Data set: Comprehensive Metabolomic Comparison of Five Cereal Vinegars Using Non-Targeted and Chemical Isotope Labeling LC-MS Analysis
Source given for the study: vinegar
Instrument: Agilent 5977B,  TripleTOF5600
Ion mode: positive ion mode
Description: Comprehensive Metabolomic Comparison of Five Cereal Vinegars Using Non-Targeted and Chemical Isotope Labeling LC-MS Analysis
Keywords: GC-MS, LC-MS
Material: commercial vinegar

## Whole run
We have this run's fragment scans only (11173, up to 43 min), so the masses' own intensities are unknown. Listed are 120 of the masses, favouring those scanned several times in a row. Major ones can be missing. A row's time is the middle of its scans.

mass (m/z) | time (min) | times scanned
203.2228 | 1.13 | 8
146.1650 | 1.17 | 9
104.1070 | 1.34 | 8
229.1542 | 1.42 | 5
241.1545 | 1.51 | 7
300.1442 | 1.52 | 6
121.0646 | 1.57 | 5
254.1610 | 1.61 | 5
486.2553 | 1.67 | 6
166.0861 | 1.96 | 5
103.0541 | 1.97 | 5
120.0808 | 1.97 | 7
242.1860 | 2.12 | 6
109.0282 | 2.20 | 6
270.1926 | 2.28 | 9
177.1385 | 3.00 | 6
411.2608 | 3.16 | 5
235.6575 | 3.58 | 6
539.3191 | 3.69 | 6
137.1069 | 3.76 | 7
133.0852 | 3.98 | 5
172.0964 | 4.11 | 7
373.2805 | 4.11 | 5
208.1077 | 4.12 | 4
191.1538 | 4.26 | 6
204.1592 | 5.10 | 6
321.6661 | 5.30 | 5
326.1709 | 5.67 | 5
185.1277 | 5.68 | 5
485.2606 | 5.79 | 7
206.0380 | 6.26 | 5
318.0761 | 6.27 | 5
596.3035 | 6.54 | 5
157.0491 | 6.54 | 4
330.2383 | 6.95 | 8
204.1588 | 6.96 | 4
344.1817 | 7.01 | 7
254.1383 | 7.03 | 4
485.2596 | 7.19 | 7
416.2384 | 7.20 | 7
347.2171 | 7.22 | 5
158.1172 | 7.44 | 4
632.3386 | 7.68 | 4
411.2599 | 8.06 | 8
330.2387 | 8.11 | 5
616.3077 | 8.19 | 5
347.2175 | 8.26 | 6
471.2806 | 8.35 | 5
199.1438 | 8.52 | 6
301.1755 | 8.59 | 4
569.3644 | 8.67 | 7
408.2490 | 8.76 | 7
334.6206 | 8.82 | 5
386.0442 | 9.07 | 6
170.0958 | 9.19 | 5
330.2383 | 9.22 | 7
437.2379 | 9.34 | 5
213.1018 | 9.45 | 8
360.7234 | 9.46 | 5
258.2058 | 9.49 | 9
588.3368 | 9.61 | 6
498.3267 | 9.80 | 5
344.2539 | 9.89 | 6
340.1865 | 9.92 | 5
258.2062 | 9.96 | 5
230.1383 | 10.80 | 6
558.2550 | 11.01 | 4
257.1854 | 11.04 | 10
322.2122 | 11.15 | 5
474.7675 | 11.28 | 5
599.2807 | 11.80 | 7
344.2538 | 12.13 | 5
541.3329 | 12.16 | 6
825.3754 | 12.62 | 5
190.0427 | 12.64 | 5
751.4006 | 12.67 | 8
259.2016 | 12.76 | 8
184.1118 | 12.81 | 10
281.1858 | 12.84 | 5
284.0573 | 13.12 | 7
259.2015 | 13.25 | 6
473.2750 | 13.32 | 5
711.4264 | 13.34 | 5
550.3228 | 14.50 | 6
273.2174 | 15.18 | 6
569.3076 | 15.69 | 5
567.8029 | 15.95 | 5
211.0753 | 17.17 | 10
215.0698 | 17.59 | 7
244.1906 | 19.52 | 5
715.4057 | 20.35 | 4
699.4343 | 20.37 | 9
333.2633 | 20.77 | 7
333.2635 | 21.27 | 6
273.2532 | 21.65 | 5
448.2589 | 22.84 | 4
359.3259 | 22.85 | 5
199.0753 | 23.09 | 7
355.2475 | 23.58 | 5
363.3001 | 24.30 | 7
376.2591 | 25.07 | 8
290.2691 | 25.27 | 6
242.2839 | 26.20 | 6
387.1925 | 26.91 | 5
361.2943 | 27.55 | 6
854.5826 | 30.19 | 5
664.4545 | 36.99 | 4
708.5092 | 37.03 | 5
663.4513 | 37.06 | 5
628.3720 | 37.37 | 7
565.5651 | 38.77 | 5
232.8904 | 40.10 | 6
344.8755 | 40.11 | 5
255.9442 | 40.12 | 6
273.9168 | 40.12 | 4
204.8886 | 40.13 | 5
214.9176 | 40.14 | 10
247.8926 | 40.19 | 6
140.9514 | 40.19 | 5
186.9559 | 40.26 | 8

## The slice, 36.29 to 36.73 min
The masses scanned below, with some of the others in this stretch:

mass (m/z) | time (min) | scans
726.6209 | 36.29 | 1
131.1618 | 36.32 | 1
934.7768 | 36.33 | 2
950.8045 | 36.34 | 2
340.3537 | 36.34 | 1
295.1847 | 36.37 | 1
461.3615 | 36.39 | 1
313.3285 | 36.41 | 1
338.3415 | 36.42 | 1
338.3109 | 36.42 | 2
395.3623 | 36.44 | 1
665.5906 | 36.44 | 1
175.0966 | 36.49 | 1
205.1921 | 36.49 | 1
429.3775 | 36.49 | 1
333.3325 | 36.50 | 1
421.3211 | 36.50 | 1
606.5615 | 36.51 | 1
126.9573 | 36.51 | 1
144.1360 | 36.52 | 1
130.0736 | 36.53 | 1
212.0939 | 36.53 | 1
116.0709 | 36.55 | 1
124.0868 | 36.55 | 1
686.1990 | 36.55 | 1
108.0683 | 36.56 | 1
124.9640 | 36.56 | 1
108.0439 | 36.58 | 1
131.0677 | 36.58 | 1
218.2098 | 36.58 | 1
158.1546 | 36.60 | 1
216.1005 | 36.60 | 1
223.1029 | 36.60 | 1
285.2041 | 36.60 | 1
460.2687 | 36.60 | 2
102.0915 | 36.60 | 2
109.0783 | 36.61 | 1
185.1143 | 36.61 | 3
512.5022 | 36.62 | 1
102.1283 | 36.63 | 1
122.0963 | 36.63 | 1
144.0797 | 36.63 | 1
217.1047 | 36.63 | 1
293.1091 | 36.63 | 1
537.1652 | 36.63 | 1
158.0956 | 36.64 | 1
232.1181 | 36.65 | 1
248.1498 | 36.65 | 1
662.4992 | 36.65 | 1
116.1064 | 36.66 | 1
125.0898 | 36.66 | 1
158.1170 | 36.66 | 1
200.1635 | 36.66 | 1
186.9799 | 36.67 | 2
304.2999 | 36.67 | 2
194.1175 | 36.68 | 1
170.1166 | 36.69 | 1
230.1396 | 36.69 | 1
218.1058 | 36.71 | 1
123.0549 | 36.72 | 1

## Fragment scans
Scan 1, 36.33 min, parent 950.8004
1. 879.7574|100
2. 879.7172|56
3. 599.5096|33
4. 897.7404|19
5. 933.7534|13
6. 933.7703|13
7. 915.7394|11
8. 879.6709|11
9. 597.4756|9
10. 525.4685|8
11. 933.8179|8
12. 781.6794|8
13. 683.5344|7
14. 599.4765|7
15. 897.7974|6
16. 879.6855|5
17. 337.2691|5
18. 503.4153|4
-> Tentative composition C57H108NO9+. Confidence 0.74.
Peaks:
  933.7703 C57H105O9+ loss of NH3
  879.7574 C53H101NO8+•
  879.7172 C52H97NO9+•
  597.4756 C35H65O7+

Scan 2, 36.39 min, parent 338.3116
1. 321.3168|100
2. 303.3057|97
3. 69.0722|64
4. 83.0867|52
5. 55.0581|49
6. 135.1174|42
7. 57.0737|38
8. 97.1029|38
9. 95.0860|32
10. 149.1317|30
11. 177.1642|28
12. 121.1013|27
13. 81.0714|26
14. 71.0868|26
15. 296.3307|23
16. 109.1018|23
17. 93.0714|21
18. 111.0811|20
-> By mass alone: 135.1174 C10H15+, 121.1013 C9H13+, 111.0811 C7H11O+, 109.1018 C8H13+, 95.0860 C7H11+, 83.0867 C6H11+. No formula scored well. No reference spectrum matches.

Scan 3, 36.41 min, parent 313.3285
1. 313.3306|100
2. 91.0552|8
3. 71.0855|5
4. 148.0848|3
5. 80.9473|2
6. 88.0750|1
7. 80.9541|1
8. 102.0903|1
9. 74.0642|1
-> By mass alone: 91.0552 C7H7+, 88.0750 C4H10NO+, 71.0855 C5H11+. No formula scored well. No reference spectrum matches.

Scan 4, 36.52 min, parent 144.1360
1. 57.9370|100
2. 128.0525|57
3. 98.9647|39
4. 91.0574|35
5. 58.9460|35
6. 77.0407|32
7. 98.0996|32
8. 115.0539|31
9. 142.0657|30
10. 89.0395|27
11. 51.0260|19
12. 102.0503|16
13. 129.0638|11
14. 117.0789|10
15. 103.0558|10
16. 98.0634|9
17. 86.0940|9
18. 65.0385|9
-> No formula scored well. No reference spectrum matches.

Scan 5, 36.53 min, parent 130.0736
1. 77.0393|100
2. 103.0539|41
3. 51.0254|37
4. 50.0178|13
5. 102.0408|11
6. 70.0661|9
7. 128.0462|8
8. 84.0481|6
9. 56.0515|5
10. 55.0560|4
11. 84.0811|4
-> By mass alone: 70.0661 C4H8N+. No formula scored well. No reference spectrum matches.

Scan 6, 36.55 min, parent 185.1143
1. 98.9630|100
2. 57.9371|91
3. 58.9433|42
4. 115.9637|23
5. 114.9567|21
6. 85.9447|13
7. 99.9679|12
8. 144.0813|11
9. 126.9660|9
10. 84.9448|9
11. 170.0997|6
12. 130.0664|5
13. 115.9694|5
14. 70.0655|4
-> Reads as inorganic or metal-containing ion. Confidence 0.80.

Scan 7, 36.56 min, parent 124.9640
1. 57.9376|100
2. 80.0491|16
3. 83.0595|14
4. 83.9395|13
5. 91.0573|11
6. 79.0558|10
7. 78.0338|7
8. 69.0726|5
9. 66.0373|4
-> No formula scored well. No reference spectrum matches.

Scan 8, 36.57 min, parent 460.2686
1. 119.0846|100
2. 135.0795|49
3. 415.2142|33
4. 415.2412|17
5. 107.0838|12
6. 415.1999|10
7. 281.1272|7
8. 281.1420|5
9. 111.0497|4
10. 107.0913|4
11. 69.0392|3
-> Precursor loses C2H7N to 415.2142. No formula scored well. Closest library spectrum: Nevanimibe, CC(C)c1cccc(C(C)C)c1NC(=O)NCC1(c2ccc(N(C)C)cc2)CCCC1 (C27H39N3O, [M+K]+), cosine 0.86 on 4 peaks; too weak to name it.

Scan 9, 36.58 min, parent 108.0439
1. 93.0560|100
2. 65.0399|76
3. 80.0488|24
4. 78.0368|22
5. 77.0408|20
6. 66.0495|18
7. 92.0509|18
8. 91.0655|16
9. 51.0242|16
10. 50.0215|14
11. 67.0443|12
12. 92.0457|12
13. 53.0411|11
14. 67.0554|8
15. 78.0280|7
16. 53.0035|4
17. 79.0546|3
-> Ion C6H6NO+, likely [M+H]+ of C6H5NO; structure open.

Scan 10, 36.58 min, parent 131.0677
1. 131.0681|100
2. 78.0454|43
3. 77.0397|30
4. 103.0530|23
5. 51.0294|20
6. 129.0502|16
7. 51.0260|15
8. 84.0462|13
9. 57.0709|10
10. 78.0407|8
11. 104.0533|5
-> Tentative composition C9H8N+. The selected precursor is its M+1 isotope peak.

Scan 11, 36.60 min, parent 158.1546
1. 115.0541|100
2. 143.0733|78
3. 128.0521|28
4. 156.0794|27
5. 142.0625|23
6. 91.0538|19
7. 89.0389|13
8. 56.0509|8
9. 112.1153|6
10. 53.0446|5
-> No formula scored well. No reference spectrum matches.

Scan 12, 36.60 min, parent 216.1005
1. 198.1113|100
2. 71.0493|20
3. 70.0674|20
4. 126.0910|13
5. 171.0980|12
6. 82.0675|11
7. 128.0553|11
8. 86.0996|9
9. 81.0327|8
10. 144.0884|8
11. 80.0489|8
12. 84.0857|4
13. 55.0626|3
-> Tentative composition C11H15NNaO2+. This ion alone may not settle the call.

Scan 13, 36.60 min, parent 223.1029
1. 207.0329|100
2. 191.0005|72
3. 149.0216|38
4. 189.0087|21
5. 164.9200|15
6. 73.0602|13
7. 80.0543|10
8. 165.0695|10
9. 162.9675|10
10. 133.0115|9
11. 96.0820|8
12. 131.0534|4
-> Reads as siloxane background ion. Confidence 0.95.

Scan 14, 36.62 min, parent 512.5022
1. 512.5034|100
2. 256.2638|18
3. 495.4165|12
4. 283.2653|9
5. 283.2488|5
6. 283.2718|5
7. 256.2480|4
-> Tentative composition C32H66NO3+. Confidence 0.81.
Peaks:
  512.5034 precursor
  283.2653 C18H35O2+
  256.2638 C16H34NO+

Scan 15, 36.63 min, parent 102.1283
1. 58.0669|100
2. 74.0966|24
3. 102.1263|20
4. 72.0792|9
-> Precursor loses C2H4 to 74.0966. By mass alone: 74.0966 C4H12N+. No formula scored well. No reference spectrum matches.

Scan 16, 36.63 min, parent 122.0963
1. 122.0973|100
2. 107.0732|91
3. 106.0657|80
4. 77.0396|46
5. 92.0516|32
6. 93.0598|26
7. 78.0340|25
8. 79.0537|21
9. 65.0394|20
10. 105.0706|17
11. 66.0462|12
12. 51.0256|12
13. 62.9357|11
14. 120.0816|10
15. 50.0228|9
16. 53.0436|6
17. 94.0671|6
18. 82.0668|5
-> The ion is C8H12N+. Confidence 1.00.
Peaks:
  122.0973 precursor
  107.0732 C7H9N+•
  106.0657 C7H8N+ loss of CH4
  105.0706 C8H9+ loss of NH3
  79.0537 C6H7+ loss of C2H5N
  78.0340 C5H4N+ loss of C3H8
  77.0396 C6H5+ loss of C2H7N
  65.0394 C5H5+ loss of C3H7N

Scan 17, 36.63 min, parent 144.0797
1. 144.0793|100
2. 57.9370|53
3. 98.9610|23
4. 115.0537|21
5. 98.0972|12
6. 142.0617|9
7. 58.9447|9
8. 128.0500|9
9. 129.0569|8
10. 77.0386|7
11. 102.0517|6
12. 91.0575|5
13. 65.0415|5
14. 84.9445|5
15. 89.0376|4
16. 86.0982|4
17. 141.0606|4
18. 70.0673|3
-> By mass alone: 128.0500 C9H6N+, 77.0386 C6H5+. No formula scored well. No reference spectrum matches.

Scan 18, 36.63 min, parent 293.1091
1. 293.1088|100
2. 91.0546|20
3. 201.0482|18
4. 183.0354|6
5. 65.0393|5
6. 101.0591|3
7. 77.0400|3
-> The ion is C19H18OP+.

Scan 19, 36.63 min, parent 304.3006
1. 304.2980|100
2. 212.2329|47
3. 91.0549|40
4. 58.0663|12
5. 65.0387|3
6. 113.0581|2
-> The ion is C21H38N+. Confidence 1.00.
Peaks:
  304.2980 precursor
  91.0549 C7H7+
  65.0387 C5H5+
  58.0663 C3H8N+

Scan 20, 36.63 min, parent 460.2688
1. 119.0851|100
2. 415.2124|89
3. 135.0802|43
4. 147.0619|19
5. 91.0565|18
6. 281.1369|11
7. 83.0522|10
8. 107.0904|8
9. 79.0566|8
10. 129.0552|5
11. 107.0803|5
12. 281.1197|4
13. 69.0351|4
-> Precursor loses C2H7N to 415.2124. By mass alone: 119.0851 C9H11+. No formula scored well. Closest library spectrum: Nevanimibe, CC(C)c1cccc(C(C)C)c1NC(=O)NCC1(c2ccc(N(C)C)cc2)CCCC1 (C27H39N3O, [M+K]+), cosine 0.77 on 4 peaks; too weak to name it.

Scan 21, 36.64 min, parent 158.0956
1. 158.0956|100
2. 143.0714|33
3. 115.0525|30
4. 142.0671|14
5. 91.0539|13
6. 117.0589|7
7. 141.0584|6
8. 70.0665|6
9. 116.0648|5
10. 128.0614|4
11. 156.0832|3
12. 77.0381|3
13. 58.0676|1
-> Tentative composition C11H12N+. This spectrum alone may not be enough to confirm it.

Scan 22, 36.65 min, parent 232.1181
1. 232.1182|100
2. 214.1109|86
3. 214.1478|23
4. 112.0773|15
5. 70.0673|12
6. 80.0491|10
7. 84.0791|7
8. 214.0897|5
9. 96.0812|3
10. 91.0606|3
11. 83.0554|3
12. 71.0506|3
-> Tentative composition C10H18NO5+. This spectrum alone may not be enough to confirm it.

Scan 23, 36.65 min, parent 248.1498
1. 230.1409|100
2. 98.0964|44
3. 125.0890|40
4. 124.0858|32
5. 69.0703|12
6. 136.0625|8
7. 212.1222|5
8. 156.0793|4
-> Precursor loses H2O to 230.1409. By mass alone: 98.0964 C6H12N+, 69.0703 C5H9+. No formula scored well. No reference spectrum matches.

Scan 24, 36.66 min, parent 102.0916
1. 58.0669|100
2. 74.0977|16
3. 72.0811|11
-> Tentative composition C5H12NO+. This spectrum alone may not be enough to confirm it. Much of the strong signal is not assigned to this ion.

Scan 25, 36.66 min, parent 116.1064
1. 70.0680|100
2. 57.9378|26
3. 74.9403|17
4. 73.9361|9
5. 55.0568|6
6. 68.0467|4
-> Tentative composition C6H14NO+. Much of the strong signal is not assigned to this ion.

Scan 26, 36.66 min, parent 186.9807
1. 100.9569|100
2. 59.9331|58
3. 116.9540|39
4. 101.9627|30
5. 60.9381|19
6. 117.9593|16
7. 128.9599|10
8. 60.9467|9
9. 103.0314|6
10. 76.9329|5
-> Reads as inorganic or metal-containing ion. Confidence 0.80.

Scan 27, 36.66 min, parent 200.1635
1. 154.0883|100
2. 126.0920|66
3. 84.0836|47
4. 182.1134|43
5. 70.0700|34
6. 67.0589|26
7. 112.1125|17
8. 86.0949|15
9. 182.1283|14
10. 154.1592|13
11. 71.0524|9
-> Tentative composition C11H22NO2+.

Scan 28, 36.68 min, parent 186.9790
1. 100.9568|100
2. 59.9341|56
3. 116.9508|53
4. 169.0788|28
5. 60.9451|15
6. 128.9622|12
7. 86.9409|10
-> Reads as inorganic or metal-containing ion. Confidence 0.80.

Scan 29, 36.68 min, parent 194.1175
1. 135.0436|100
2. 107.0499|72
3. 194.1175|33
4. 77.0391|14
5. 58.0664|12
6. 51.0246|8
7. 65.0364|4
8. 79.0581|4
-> The ion is C11H16NO2+. Confidence 1.00.
Candidates, with the chance of each:
  (4-carboxyphenyl)methyl-trimethylazanium, C[N+](C)(C)Cc1ccc(C(=O)O)cc1 as [M]+, p=0.14
  2-phenyl-2-(trimethylazaniumyl)acetate, C[N+](C)(C)C(C(=O)[O-])c1ccccc1 as [M+H]+, p=0.03
  C[N+](C)(C)CC(=O)c1ccc(O)cc1 as [M]+ (in silico), p=0.03
  none of these, p=0.80
Peaks:
  194.1175 precursor
  135.0436 C8H7O2+ loss of C3H9N
  107.0499 C7H7O+ loss of C4H9NO
  77.0391 C6H5+ loss of C5H11NO2

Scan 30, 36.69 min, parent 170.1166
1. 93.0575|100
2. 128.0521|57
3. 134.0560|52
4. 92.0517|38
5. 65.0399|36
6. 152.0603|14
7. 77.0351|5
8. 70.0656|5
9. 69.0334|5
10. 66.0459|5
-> [M+H]+ of C9H15NO2; best candidate, uncertain: Diacetone acrylamide, C=CC(=O)NC(C)(C)CC(C)=O.

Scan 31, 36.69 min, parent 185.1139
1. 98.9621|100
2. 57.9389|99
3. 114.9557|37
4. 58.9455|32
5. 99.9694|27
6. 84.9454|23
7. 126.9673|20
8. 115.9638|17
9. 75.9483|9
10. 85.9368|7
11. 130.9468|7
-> Reads as inorganic or metal-containing ion. Confidence 0.80.

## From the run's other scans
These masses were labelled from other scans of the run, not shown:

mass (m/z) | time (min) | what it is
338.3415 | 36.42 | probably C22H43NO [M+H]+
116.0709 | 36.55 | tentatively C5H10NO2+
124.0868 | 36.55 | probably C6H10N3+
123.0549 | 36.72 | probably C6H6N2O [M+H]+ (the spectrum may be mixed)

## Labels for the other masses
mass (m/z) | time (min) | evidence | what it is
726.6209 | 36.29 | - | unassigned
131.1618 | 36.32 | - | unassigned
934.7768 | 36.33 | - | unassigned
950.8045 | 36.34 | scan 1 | tentatively C57H108NO9+
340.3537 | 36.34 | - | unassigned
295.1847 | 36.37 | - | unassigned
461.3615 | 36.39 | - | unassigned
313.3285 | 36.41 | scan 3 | unassigned
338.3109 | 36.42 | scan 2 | unassigned
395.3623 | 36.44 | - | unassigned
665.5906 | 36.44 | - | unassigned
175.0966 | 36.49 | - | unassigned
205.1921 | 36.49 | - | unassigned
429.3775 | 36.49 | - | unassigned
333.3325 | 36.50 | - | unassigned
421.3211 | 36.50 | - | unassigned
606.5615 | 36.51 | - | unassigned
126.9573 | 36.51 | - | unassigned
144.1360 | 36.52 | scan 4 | unassigned
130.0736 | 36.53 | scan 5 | unassigned
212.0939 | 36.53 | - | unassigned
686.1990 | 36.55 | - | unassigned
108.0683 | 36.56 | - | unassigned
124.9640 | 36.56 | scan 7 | unassigned
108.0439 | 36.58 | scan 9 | probably C6H5NO [M+H]+
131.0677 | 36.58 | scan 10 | perhaps an isotope peak of C9H8N+
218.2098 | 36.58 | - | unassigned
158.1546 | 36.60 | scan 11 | unassigned
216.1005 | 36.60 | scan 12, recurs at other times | tentatively C11H15NNaO2+ (perhaps background, or a peak's tail)
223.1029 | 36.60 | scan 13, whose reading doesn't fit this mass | unassigned
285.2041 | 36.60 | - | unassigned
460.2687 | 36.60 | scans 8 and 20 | unassigned
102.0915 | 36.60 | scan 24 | tentatively C5H12NO+ (the spectrum may be mixed)
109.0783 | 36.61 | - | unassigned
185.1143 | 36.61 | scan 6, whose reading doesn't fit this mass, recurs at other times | unassigned (perhaps background, or a peak's tail)
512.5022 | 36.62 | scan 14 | tentatively C32H66NO3+
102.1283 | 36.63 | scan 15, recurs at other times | unassigned (perhaps background, or a peak's tail)
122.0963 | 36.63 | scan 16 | C8H12N+
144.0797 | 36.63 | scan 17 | unassigned
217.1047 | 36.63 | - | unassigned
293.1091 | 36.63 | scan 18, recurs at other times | probably C19H18OP+ (perhaps background, or a peak's tail)
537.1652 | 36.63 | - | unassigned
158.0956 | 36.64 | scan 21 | tentatively C11H12N+
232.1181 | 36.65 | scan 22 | tentatively C10H18NO5+
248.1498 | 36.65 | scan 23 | unassigned
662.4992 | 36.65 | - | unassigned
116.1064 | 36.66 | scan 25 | tentatively C6H14NO+ (the spectrum may be mixed)
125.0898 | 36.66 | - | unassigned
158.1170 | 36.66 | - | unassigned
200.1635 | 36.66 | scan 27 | tentatively C11H22NO2+
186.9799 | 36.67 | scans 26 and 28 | probably an inorganic or metal-containing ion
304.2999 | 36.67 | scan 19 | C21H38N+
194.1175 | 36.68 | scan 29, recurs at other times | C11H16NO2+ (perhaps background, or a peak's tail)
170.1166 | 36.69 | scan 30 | tentatively Diacetone acrylamide, C9H15NO2 [M+H]+, usually a lab contaminant
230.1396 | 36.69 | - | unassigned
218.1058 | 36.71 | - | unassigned